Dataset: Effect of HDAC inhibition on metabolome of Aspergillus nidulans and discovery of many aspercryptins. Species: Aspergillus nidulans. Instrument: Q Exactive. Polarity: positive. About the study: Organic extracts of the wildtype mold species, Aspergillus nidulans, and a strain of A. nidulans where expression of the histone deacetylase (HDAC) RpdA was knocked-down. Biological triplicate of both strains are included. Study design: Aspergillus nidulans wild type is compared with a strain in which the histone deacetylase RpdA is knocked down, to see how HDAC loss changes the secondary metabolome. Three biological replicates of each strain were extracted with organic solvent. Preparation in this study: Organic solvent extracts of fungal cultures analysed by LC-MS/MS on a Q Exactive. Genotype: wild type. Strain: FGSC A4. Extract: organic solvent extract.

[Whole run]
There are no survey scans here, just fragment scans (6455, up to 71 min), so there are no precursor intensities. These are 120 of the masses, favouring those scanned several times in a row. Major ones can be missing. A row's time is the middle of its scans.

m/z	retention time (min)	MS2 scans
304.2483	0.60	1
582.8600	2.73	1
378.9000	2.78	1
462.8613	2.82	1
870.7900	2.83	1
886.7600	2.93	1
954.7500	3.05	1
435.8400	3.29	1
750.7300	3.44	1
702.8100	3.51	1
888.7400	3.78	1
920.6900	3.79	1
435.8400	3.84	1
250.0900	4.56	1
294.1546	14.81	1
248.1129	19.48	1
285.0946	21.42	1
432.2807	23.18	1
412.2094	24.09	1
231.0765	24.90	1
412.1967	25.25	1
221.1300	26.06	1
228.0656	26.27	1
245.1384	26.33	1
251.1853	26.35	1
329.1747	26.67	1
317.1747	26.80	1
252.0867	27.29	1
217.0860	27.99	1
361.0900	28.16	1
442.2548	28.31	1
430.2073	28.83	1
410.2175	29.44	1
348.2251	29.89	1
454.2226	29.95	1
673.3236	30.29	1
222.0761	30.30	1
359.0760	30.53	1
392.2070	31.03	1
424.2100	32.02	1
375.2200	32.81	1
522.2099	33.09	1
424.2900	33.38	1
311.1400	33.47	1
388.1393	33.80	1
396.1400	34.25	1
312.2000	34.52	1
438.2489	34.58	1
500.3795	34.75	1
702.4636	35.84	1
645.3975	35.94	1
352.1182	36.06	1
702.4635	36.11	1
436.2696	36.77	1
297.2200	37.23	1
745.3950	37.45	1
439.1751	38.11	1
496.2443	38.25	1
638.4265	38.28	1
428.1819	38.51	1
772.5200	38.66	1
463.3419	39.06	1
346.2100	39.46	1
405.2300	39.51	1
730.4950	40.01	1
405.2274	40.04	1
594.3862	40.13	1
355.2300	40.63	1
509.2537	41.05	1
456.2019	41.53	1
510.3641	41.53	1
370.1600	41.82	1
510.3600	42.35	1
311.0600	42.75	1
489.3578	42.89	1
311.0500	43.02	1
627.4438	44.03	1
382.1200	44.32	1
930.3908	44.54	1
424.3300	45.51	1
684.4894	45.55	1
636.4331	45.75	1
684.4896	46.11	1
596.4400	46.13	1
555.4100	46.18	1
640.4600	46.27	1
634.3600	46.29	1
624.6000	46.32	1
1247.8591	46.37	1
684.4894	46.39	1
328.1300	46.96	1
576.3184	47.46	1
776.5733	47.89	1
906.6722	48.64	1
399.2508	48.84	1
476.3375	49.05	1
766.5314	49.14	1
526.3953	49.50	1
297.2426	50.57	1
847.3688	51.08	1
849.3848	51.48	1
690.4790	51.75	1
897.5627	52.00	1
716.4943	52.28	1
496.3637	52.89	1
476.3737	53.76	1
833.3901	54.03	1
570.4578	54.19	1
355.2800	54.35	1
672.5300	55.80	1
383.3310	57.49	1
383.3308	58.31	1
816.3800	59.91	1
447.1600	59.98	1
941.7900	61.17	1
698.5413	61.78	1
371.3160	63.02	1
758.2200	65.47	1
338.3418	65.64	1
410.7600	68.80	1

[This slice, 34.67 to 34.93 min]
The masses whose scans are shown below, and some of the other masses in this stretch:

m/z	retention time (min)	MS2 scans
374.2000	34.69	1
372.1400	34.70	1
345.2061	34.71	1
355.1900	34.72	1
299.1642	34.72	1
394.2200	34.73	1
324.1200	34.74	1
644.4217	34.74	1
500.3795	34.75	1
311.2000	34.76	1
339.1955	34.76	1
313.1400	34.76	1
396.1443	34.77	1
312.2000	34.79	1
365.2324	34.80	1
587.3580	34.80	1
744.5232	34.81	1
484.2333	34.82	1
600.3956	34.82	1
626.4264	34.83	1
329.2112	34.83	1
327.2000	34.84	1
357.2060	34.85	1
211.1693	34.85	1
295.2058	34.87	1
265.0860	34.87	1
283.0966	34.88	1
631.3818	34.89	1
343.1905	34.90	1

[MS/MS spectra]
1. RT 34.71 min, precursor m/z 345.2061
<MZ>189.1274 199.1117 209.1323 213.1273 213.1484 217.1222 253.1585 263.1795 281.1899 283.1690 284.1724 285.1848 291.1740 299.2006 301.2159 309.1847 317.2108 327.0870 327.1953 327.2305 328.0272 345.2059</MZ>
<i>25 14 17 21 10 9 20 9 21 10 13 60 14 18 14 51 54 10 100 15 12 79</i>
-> Likely formula C21H28O4 ([M+H]+, ion C21H29O4+).
Peak formulas, by exact mass:
189.1274 C13H17O+ loss of C8H12O3
199.1117 C14H15O+ loss of C7H14O3
209.1323 C16H17+ loss of C5H12O4
213.1273 C15H17O+ loss of C6H12O3
213.1484 C12H21O3+ loss of C9H8O
217.1222 C14H17O2+ loss of C7H12O2
253.1585 C18H21O+ loss of C3H8O3
263.1795 C20H23+
281.1899 C20H25O+ loss of CH2O2 + H2O
283.1690 C19H23O2+ loss of C2H6O2
285.1848 C19H25O2+ loss of C2H4O2
291.1740 C21H23O+ loss of 3 H2O
299.2006 C20H27O2+ loss of CH2O2
301.2159 C20H29O2+ loss of CO2
309.1847 C21H25O2+ loss of 2 H2O
317.2108 C20H29O3+ loss of CO
327.1953 C21H27O3+ loss of H2O
345.2059 C21H29O4+ (precursor)

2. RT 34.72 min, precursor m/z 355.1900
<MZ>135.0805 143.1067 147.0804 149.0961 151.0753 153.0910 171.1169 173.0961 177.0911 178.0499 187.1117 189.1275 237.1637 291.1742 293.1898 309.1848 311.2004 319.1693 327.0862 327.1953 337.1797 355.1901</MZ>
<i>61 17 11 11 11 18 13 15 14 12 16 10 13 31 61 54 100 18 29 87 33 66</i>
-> Ion formula C22H27O4+; adduct and structure open.
Peak formulas, by exact mass:
135.0805 C9H11O+
143.1067 C8H15O2+
147.0804 C10H11O+
149.0961 C10H13O+
151.0753 C9H11O2+
153.0910 C9H13O2+
171.1169 C13H15+ loss of C9H12O4
173.0961 C12H13O+ loss of C10H14O3
177.0911 C11H13O2+ loss of C11H14O2
187.1117 C13H15O+ loss of C9H12O3
189.1275 C13H17O+ loss of C9H10O3
237.1637 C18H21+ loss of C4H6O4
291.1742 C21H23O+ loss of CH2O2 + H2O
293.1898 C21H25O+ loss of CH2O3
309.1848 C21H25O2+ loss of CH2O2
311.2004 C21H27O2+ loss of CO2
319.1693 C22H23O2+ loss of 2 H2O
327.1953 C21H27O3+ loss of CO
337.1797 C22H25O3+ loss of H2O
355.1901 C22H27O4+ (precursor)

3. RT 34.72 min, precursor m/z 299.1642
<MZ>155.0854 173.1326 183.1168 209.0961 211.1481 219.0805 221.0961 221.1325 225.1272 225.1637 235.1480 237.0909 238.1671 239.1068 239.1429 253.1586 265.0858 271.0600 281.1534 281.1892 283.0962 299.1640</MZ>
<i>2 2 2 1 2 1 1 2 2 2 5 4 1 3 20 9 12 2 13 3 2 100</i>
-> Likely formula C19H22O3 ([M+H]+, ion C19H23O3+).
Peak formulas, by exact mass:
155.0854 C12H11+ loss of C7H12O3
173.1326 C13H17+ loss of C6H6O3
183.1168 C14H15+ loss of C5H8O3
209.0961 C15H13O+ loss of C4H10O2
211.1481 C16H19+ loss of C3H4O3
219.0805 C16H11O+
221.0961 C16H13O+
221.1325 C17H17+ loss of C2H6O3
225.1272 C16H17O+ loss of C3H6O2
225.1637 C17H21+ loss of C2H2O3
235.1480 C18H19+ loss of CH2O2 + H2O
237.0909 C16H13O2+
239.1068 C16H15O2+ loss of C3H8O
239.1429 C17H19O+ loss of C2H4O2
253.1586 C18H21O+ loss of CH2O2
281.1534 C19H21O2+ loss of H2O
299.1640 C19H23O3+ (precursor)

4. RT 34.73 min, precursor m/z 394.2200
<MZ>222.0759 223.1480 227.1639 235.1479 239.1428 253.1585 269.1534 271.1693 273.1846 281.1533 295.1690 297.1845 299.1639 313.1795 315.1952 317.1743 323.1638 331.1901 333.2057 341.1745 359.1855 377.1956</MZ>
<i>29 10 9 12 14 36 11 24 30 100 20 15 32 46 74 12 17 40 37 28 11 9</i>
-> Ion formula C21H32NO6+; adduct and structure open.
Peak formulas, by exact mass:
222.0759 C11H12NO4+ loss of C10H20O2
227.1639 C13H23O3+ loss of C8H9NO3
235.1479 C18H19+
253.1585 C18H21O+
269.1534 C18H21O2+
271.1693 C18H23O2+ loss of C3H9NO4
273.1846 C18H25O2+ loss of C3H7NO4
281.1533 C19H21O2+
295.1690 C20H23O2+
297.1845 C20H25O2+
299.1639 C19H23O3+
313.1795 C20H25O3+
315.1952 C20H27O3+ loss of CH5NO3
317.1743 C19H25O4+ loss of C2H7NO2
323.1638 C21H23O3+
331.1901 C20H27O4+ loss of CH5NO2
333.2057 C20H29O4+ loss of CH3NO2
341.1745 C21H25O4+ loss of 2 H2O + NH3
359.1855 C21H27O5+ loss of H2O + NH3
377.1956 C21H29O6+ loss of NH3

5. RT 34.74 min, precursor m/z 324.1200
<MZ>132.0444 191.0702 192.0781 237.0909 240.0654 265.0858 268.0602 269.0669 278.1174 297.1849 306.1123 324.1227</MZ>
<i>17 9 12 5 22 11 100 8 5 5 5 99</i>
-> Likely calcium adduct ion: CaC11H23N3O4Na+.

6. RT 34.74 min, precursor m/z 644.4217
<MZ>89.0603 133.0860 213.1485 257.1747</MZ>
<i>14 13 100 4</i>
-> Likely formula C30H58O13 ([M+NH4]+, ion C30H62NO13+).
Peak formulas, by exact mass:
89.0603 C4H9O2+
133.0860 C6H13O3+
213.1485 C12H21O3+
257.1747 C14H25O4+

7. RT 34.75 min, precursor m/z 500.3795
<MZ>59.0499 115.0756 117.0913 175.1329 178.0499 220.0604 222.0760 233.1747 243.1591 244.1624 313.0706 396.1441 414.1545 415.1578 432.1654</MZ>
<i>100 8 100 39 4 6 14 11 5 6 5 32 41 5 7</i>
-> Tentatively PPG (8), CC(O)COC(C)COC(C)COC(C)COC(C)COC(C)COC(C)COC(C)CO (C24H50O9, [M+NH4]+).
Possible structures for C24H50O9 [M+NH4]+ (probability):
68% PPG (8), CC(O)COC(C)COC(C)COC(C)COC(C)COC(C)COC(C)COC(C)CO
6% CC(O)COC(C)COC(C)COC(C)COCC(C)OCC(C)OCC(C)OCC(C)O
26% something else
Peak formulas, by exact mass:
59.0499 C3H7O+
115.0756 C6H11O2+
117.0913 C6H13O2+
175.1329 C9H19O3+
233.1747 C12H25O4+
243.1591 C13H23O4+

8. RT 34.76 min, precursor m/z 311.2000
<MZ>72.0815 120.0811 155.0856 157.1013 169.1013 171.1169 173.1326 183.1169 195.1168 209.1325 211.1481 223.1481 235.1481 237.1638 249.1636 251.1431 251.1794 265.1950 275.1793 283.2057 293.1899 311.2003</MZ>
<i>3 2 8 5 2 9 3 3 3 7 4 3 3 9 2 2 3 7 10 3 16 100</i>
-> Losses from the precursor: H2O to 293.1899, CO to 283.2057, 2 H2O to 275.1793, CH2O2 to 265.1950. Small ions: 173.1326 C13H17+, 171.1169 C13H15+, 169.1013 C13H13+, 157.1013 C12H13+, 155.0856 C12H11+, 120.0811 C8H10N+, 72.0815 C4H10N+. No confident formula. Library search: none.

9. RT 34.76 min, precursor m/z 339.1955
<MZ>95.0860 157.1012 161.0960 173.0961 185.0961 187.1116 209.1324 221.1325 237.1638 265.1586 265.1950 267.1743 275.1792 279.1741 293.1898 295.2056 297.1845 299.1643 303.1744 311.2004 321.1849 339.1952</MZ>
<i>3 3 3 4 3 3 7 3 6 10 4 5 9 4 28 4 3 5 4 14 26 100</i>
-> Ion formula C22H27O3+; adduct and structure open.
Peak formulas, by exact mass:
95.0860 C7H11+
157.1012 C12H13+ loss of C10H14O3
161.0960 C11H13O+ loss of C11H14O2
173.0961 C12H13O+ loss of C10H14O2
185.0961 C13H13O+ loss of C9H14O2
187.1116 C13H15O+ loss of C9H12O2
209.1324 C16H17+ loss of C6H10O3
221.1325 C17H17+ loss of C5H10O3
237.1638 C18H21+ loss of C4H6O3
265.1586 C19H21O+ loss of C3H6O2
265.1950 C20H25+ loss of C2H2O3
267.1743 C19H23O+ loss of C3H4O2
275.1792 C21H23+ loss of CH2O2 + H2O
279.1741 C20H23O+ loss of C2H4O2
293.1898 C21H25O+ loss of CH2O2
295.2056 C21H27O+ loss of CO2
297.1845 C20H25O2+ loss of C2H2O
299.1643 C19H23O3+ loss of C3H4
303.1744 C22H23O+ loss of 2 H2O
311.2004 C21H27O2+ loss of CO
321.1849 C22H25O2+ loss of H2O
339.1952 C22H27O3+ (precursor)

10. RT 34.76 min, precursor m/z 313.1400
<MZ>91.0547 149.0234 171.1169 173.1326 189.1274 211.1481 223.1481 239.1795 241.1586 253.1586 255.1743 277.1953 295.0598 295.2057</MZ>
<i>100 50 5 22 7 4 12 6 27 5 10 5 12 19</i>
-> Small ions: 173.1326 C13H17+, 91.0547 C7H7+. Ranked ion formulas (unconfirmed): C14H21N2O6+, score 0.16. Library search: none.

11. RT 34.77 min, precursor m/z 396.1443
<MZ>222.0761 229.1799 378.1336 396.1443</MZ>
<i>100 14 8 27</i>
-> Ranked ion formulas (unconfirmed): C14H26N3O8S+, score 0.14. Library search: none.

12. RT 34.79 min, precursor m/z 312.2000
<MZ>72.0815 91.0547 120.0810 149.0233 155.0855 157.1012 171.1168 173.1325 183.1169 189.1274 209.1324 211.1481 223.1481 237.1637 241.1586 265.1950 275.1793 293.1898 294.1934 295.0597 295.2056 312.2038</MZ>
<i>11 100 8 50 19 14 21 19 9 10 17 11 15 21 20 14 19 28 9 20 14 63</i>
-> Small ions: 120.0810 C8H10N+, 91.0547 C7H7+, 72.0815 C4H10N+. No confident formula. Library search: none.

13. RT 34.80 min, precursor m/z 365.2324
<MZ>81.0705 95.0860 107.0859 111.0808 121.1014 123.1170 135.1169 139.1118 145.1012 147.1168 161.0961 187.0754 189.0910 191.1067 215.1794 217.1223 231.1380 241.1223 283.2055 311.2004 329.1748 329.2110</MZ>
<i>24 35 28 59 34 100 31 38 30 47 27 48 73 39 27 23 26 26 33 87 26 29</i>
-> Ion formula C21H33O5+; adduct and structure open.
Peak formulas, by exact mass:
81.0705 C6H9+
95.0860 C7H11+
107.0859 C8H11+
111.0808 C7H11O+
121.1014 C9H13+
123.1170 C9H15+
135.1169 C10H15+
139.1118 C9H15O+
145.1012 C11H13+
147.1168 C11H15+
161.0961 C11H13O+
187.0754 C12H11O2+
189.0910 C12H13O2+ loss of C9H20O3
191.1067 C12H15O2+ loss of C9H18O3
215.1794 C16H23+ loss of C5H10O5
217.1223 C14H17O2+ loss of C7H16O3
231.1380 C15H19O2+ loss of C6H14O3
283.2055 C20H27O+
311.2004 C21H27O2+ loss of 3 H2O
329.2110 C21H29O3+ loss of 2 H2O

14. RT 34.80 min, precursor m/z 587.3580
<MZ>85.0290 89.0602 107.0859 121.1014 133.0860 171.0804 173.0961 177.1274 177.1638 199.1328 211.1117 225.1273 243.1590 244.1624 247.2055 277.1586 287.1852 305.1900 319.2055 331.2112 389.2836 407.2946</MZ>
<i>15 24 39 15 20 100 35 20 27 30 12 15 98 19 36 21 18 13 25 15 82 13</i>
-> Losses from the precursor: C6H12O6 to 407.2946. Ranked ion formulas (unconfirmed): C34H51O8+, score 0.84. The first would be C34H50O8 as [M+H]+. If C34H51O8+: assigned ions: 407.2946 C28H39O2+, 389.2836 C28H37O+, 331.2112 C17H31O6+, 319.2055 C23H27O+, 305.1900 C22H25O+, 287.1852 C15H27O5+, 277.1586 C20H21O+, 247.2055 C17H27O+, 243.1590 C13H23O4+, 225.1273 C16H17O+, 211.1117 C15H15O+, 199.1328 C11H19O3+, 177.1638 C13H21+, 177.1274 C12H17O+, 173.0961 C12H13O+, 171.0804 C12H11O+, 121.1014 C9H13+, 107.0859 C8H11+, 85.0290 C4H5O2+. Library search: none.

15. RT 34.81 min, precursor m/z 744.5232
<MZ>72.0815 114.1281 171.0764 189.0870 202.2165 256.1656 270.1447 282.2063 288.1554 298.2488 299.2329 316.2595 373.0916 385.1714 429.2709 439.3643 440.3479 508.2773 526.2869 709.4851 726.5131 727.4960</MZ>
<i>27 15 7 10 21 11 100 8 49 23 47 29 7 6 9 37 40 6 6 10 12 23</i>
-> Likely formula C36H69N7O9 ([M+H]+, ion C36H70N7O9+).
Peak formulas, by exact mass:
72.0815 C4H10N+
114.1281 C7H16N+
171.0764 C7H11N2O3+
189.0870 C7H13N2O4+
202.2165 C12H28NO+
256.1656 C12H22N3O3+
270.1447 C12H20N3O4+
282.2063 C16H28NO3+
288.1554 C12H22N3O5+
298.2488 C16H32N3O2+
299.2329 C16H31N2O3+
316.2595 C16H34N3O3+
429.2709 C20H37N4O6+
709.4851 C36H65N6O8+ loss of H2O + NH3
726.5131 C36H68N7O8+ loss of H2O
727.4960 C36H67N6O9+ loss of NH3

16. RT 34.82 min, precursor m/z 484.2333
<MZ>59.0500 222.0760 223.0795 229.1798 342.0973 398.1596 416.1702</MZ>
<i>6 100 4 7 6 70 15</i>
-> Likely formula C27H33NO7 ([M+H]+, ion C27H34NO7+).
Peak formulas, by exact mass:
59.0500 C3H7O+
222.0760 C11H12NO4+
229.1798 C13H25O3+
342.0973 C18H16NO6+ loss of C9H18O
398.1596 C22H24NO6+ loss of C5H10O
416.1702 C22H26NO7+ loss of C5H8

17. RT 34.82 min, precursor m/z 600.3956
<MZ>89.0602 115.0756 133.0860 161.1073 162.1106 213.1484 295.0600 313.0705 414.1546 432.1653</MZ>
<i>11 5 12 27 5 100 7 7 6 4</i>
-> Likely formula C28H54O12 ([M+NH4]+, ion C28H58NO12+).
Peak formulas, by exact mass:
89.0602 C4H9O2+
115.0756 C6H11O2+
133.0860 C6H13O3+
213.1484 C12H21O3+

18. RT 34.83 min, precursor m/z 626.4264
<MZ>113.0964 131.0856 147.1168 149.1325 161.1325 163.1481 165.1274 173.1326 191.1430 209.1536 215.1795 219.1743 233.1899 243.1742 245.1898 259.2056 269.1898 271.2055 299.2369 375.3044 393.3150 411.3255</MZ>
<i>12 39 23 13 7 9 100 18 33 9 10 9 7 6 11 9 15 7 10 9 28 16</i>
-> Likely formula C34H56O9 ([M+NH4]+, ion C34H60NO9+).
Peak formulas, by exact mass:
113.0964 C7H13O+
131.0856 C10H11+
147.1168 C11H15+
149.1325 C11H17+
161.1325 C12H17+
163.1481 C12H19+
165.1274 C11H17O+
173.1326 C13H17+
191.1430 C13H19O+
209.1536 C13H21O2+
215.1795 C16H23+
219.1743 C15H23O+
233.1899 C16H25O+
243.1742 C17H23O+
245.1898 C17H25O+
259.2056 C18H27O+
269.1898 C19H25O+
271.2055 C19H27O+
299.2369 C21H31O+

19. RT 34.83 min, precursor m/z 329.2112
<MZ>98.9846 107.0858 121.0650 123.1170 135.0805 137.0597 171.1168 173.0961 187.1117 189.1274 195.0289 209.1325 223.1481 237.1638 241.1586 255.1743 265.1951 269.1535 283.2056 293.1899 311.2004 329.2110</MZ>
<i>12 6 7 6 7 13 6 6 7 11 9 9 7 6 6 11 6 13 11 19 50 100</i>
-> Ion formula C21H29O3+; adduct and structure open.
Peak formulas, by exact mass:
107.0858 C8H11+
121.0650 C8H9O+
123.1170 C9H15+
135.0805 C9H11O+ loss of C12H18O2
137.0597 C8H9O2+ loss of C13H20O
171.1168 C13H15+ loss of C8H14O3
173.0961 C12H13O+ loss of C9H16O2
187.1117 C13H15O+ loss of C8H14O2
189.1274 C13H17O+ loss of C8H12O2
209.1325 C16H17+ loss of C5H12O3
223.1481 C17H19+ loss of C4H10O3
237.1638 C18H21+ loss of C3H8O3
241.1586 C17H21O+ loss of C4H8O2
255.1743 C18H23O+ loss of C3H6O2
265.1951 C20H25+ loss of CH2O2 + H2O
269.1535 C18H21O2+ loss of C3H8O
283.2056 C20H27O+ loss of CH2O2
293.1899 C21H25O+ loss of 2 H2O
311.2004 C21H27O2+ loss of H2O
329.2110 C21H29O3+ (precursor)

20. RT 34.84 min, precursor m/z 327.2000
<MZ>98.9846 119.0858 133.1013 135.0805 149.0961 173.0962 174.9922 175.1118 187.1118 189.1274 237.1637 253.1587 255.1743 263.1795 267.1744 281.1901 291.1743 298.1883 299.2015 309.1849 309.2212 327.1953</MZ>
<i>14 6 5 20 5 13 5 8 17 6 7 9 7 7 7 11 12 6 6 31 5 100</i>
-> Small ions: 133.1013 C10H13+, 119.0858 C9H11+. No confident formula. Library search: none.

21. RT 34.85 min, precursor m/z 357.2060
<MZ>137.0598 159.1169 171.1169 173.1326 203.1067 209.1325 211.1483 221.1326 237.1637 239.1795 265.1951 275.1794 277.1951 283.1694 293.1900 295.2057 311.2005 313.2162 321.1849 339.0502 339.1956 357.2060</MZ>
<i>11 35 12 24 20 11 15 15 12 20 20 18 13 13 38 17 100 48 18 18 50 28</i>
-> Ion formula C22H29O4+; adduct and structure open.
Peak formulas, by exact mass:
137.0598 C8H9O2+
159.1169 C12H15+ loss of C10H14O4
171.1169 C13H15+ loss of C9H14O4
173.1326 C13H17+ loss of C9H12O4
203.1067 C13H15O2+ loss of C9H14O2
209.1325 C16H17+ loss of C6H12O4
211.1483 C16H19+ loss of C6H10O4
221.1326 C17H17+ loss of C5H12O4
237.1637 C18H21+ loss of C4H8O4
239.1795 C18H23+ loss of C4H6O4
265.1951 C20H25+ loss of C2H4O4
275.1794 C21H23+
277.1951 C21H25+ loss of CH4O4
283.1694 C19H23O2+ loss of C3H6O2
293.1900 C21H25O+ loss of CH2O2 + H2O
295.2057 C21H27O+ loss of CH2O3
311.2005 C21H27O2+ loss of CH2O2
313.2162 C21H29O2+ loss of CO2
321.1849 C22H25O2+ loss of 2 H2O
339.1956 C22H27O3+ loss of H2O
357.2060 C22H29O4+ (precursor)

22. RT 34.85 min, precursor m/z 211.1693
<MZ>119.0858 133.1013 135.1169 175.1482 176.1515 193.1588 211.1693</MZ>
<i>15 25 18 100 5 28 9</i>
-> Likely formula C13H22O2 ([M+H]+, ion C13H23O2+).
Peak formulas, by exact mass:
133.1013 C10H13+
135.1169 C10H15+ loss of C3H8O2
175.1482 C13H19+ loss of 2 H2O
193.1588 C13H21O+ loss of H2O
211.1693 C13H23O2+ (precursor)

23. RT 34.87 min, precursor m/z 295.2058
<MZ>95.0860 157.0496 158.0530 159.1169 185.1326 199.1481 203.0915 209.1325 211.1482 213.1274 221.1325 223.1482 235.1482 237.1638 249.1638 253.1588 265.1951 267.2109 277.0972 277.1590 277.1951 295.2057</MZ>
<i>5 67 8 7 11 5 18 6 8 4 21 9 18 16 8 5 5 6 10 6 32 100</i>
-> Best ion formula, uncertain: C21H27O+.
Possible structures for C21H26O [M+H]+ (probability):
17% CC1CC=C2C3=C(CCC21C)C1(C)CCC(=O)C=C1C1CC31
7% CC1CC=C2C3=C(CCC21)C1(C)CCC(=O)C=C1C1(CC1)C3
76% something else
Peak formulas, by exact mass:
95.0860 C7H11+
159.1169 C12H15+ loss of C9H12O
185.1326 C14H17+ loss of C7H10O
199.1481 C15H19+ loss of C6H8O
209.1325 C16H17+ loss of C5H10O
211.1482 C16H19+ loss of C5H8O
213.1274 C15H17O+ loss of C6H10
221.1325 C17H17+ loss of C4H10O
223.1482 C17H19+ loss of C4H8O
235.1482 C18H19+ loss of C3H8O
237.1638 C18H21+ loss of C3H6O
249.1638 C19H21+ loss of C2H6O
253.1588 C18H21O+ loss of C3H6
265.1951 C20H25+ loss of CH2O
267.2109 C20H27+ loss of CO
277.1951 C21H25+ loss of H2O
295.2057 C21H27O+ (precursor)

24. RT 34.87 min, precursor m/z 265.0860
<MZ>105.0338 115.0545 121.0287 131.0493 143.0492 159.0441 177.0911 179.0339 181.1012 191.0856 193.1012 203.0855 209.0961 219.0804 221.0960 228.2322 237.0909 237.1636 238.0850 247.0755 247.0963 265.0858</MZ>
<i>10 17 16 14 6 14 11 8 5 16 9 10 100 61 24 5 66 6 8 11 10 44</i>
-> Ion formula C17H13O3+; adduct and structure open.
Peak formulas, by exact mass:
105.0338 C7H5O+ loss of C10H8O2
115.0545 C9H7+ loss of C8H6O3
121.0287 C7H5O2+ loss of C10H8O
131.0493 C9H7O+ loss of C8H6O2
143.0492 C10H7O+ loss of C7H6O2
159.0441 C10H7O2+ loss of C7H6O
181.1012 C14H13+ loss of C3O3
191.0856 C15H11+ loss of C2H2O3
193.1012 C15H13+ loss of C2O3
203.0855 C16H11+ loss of CH2O3
209.0961 C15H13O+ loss of C2O2
219.0804 C16H11O+ loss of CH2O2
221.0960 C16H13O+ loss of CO2
237.0909 C16H13O2+ loss of CO
247.0755 C17H11O2+ loss of H2O
265.0858 C17H13O3+ (precursor)

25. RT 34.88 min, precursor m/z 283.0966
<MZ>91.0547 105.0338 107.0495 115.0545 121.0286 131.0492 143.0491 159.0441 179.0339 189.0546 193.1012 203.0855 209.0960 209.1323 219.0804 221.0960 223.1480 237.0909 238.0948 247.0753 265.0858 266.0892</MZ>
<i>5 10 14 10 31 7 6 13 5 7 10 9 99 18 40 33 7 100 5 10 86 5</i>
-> Ion formula C17H15O4+; adduct and structure open.
Peak formulas, by exact mass:
91.0547 C7H7+ loss of C10H8O4
105.0338 C7H5O+ loss of C10H10O3
107.0495 C7H7O+ loss of C10H8O3
115.0545 C9H7+ loss of C8H8O4
121.0286 C7H5O2+ loss of C10H10O2
131.0492 C9H7O+ loss of C8H8O3
143.0491 C10H7O+ loss of C7H8O3
159.0441 C10H7O2+ loss of C7H8O2
179.0339 C9H7O4+ loss of C8H8
189.0546 C11H9O3+ loss of C6H6O
193.1012 C15H13+ loss of C2H2O4
203.0855 C16H11+ loss of CH4O4
209.0960 C15H13O+ loss of C2H2O3
219.0804 C16H11O+ loss of CH2O2 + H2O
221.0960 C16H13O+ loss of CH2O3
237.0909 C16H13O2+ loss of CH2O2
247.0753 C17H11O2+ loss of 2 H2O
265.0858 C17H13O3+ loss of H2O

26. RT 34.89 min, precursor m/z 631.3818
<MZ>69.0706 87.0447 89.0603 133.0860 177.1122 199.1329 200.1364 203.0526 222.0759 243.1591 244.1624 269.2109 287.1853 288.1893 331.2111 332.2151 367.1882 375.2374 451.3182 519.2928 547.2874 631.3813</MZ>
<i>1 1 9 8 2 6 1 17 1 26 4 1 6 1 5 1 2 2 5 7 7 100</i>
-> Appears at about the same time as scan 18, and the two masses fit one molecule, C34H56O9, as [M+NH4]+ there and [M+Na]+ here. The ion is then C34H56NaO9+.
Peak formulas, by exact mass:
69.0706 C5H9+
87.0447 C4H7O2+
199.1329 C11H19O3+
203.0526 C6H12NaO6+
243.1591 C13H23O4+
269.2109 C16H29O3+
287.1853 C15H27O5+
367.1882 C21H28NaO4+
451.3182 C28H44NaO3+ loss of C6H12O6
519.2928 C27H44NaO8+ loss of C7H12O
547.2874 C28H44NaO9+ loss of C6H12
631.3813 C34H56NaO9+ (precursor)

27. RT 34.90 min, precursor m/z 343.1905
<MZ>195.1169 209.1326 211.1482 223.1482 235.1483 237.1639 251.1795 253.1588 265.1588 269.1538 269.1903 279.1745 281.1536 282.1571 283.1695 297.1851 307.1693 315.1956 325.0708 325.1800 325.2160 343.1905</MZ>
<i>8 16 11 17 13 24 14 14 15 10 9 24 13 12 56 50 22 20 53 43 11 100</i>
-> Ion formula C21H27O4+; adduct and structure open.
Possible structures for C21H26O4 [M+H]+ (probability):
7% CC(=O)C12OC1CC1C3CCC4=CC(=O)CCC4(C)C3CC(=O)C12C
3% CC(=O)C12OC1CC1C3C=CC4CC(=O)C(=O)CC4(C)C3CCC12C
90% something else
Peak formulas, by exact mass:
195.1169 C15H15+ loss of C6H12O4
209.1326 C16H17+ loss of C5H10O4
211.1482 C16H19+ loss of C5H8O4
223.1482 C17H19+ loss of C4H8O4
235.1483 C18H19+ loss of C3H8O4
237.1639 C18H21+ loss of C3H6O4
251.1795 C19H23+ loss of C2H4O4
253.1588 C18H21O+ loss of C3H6O3
265.1588 C19H21O+ loss of C2H6O3
269.1538 C18H21O2+ loss of C3H6O2
269.1903 C19H25O+ loss of C2H2O3
279.1745 C20H23O+ loss of CH2O2 + H2O
281.1536 C19H21O2+ loss of C2H6O2
283.1695 C19H23O2+ loss of C2H4O2
297.1851 C20H25O2+ loss of CH2O2
307.1693 C21H23O2+ loss of 2 H2O
315.1956 C20H27O3+ loss of CO
325.1800 C21H25O3+ loss of H2O
343.1905 C21H27O4+ (precursor)

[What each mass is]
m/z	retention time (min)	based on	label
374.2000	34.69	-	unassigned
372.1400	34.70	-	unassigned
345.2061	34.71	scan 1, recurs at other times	probably C21H28O4 [M+H]+ (perhaps background, or a peak's tail)
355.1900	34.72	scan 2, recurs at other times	C22H27O4+ (perhaps background, or a peak's tail)
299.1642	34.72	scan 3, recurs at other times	probably C19H22O3 [M+H]+ (perhaps background, or a peak's tail)
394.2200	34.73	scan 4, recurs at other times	C21H32NO6+ (perhaps background, or a peak's tail)
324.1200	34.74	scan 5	probably a calcium adduct ion
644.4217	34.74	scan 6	probably C30H58O13 [M+NH4]+
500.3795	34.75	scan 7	tentatively PPG (8), C24H50O9 [M+NH4]+, usually a lab contaminant
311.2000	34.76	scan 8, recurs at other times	unassigned (perhaps background, or a peak's tail)
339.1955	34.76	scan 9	C22H27O3+
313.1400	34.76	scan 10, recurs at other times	unassigned (perhaps background, or a peak's tail)
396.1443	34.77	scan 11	unassigned
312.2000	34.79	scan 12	unassigned
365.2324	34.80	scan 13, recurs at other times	C21H33O5+ (perhaps background, or a peak's tail)
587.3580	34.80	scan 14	unassigned
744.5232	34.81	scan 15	probably C36H69N7O9 [M+H]+
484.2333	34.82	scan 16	probably C27H33NO7 [M+H]+
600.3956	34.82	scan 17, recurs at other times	probably C28H54O12 [M+NH4]+ (perhaps background, or a peak's tail)
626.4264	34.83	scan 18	probably C34H56O9 [M+NH4]+
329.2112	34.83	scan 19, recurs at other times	C21H29O3+ (perhaps background, or a peak's tail)
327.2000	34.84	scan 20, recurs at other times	unassigned (perhaps background, or a peak's tail)
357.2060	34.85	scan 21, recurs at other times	C22H29O4+ (perhaps background, or a peak's tail)
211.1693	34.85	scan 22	probably C13H22O2 [M+H]+
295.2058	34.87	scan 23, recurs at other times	tentatively C21H27O+ (perhaps background, or a peak's tail)
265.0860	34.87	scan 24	C17H13O3+
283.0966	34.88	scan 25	C17H15O4+
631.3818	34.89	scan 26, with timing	probably [M+Na]+ of the molecule that gives 626.4264 (C34H56O9)
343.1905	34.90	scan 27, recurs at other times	C21H27O4+ (perhaps background, or a peak's tail)

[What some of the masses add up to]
- At 34.83 min, 2 masses probably come from one molecule, C34H56O9: 626.4264 [M+NH4]+ and 631.3818 [M+Na]+.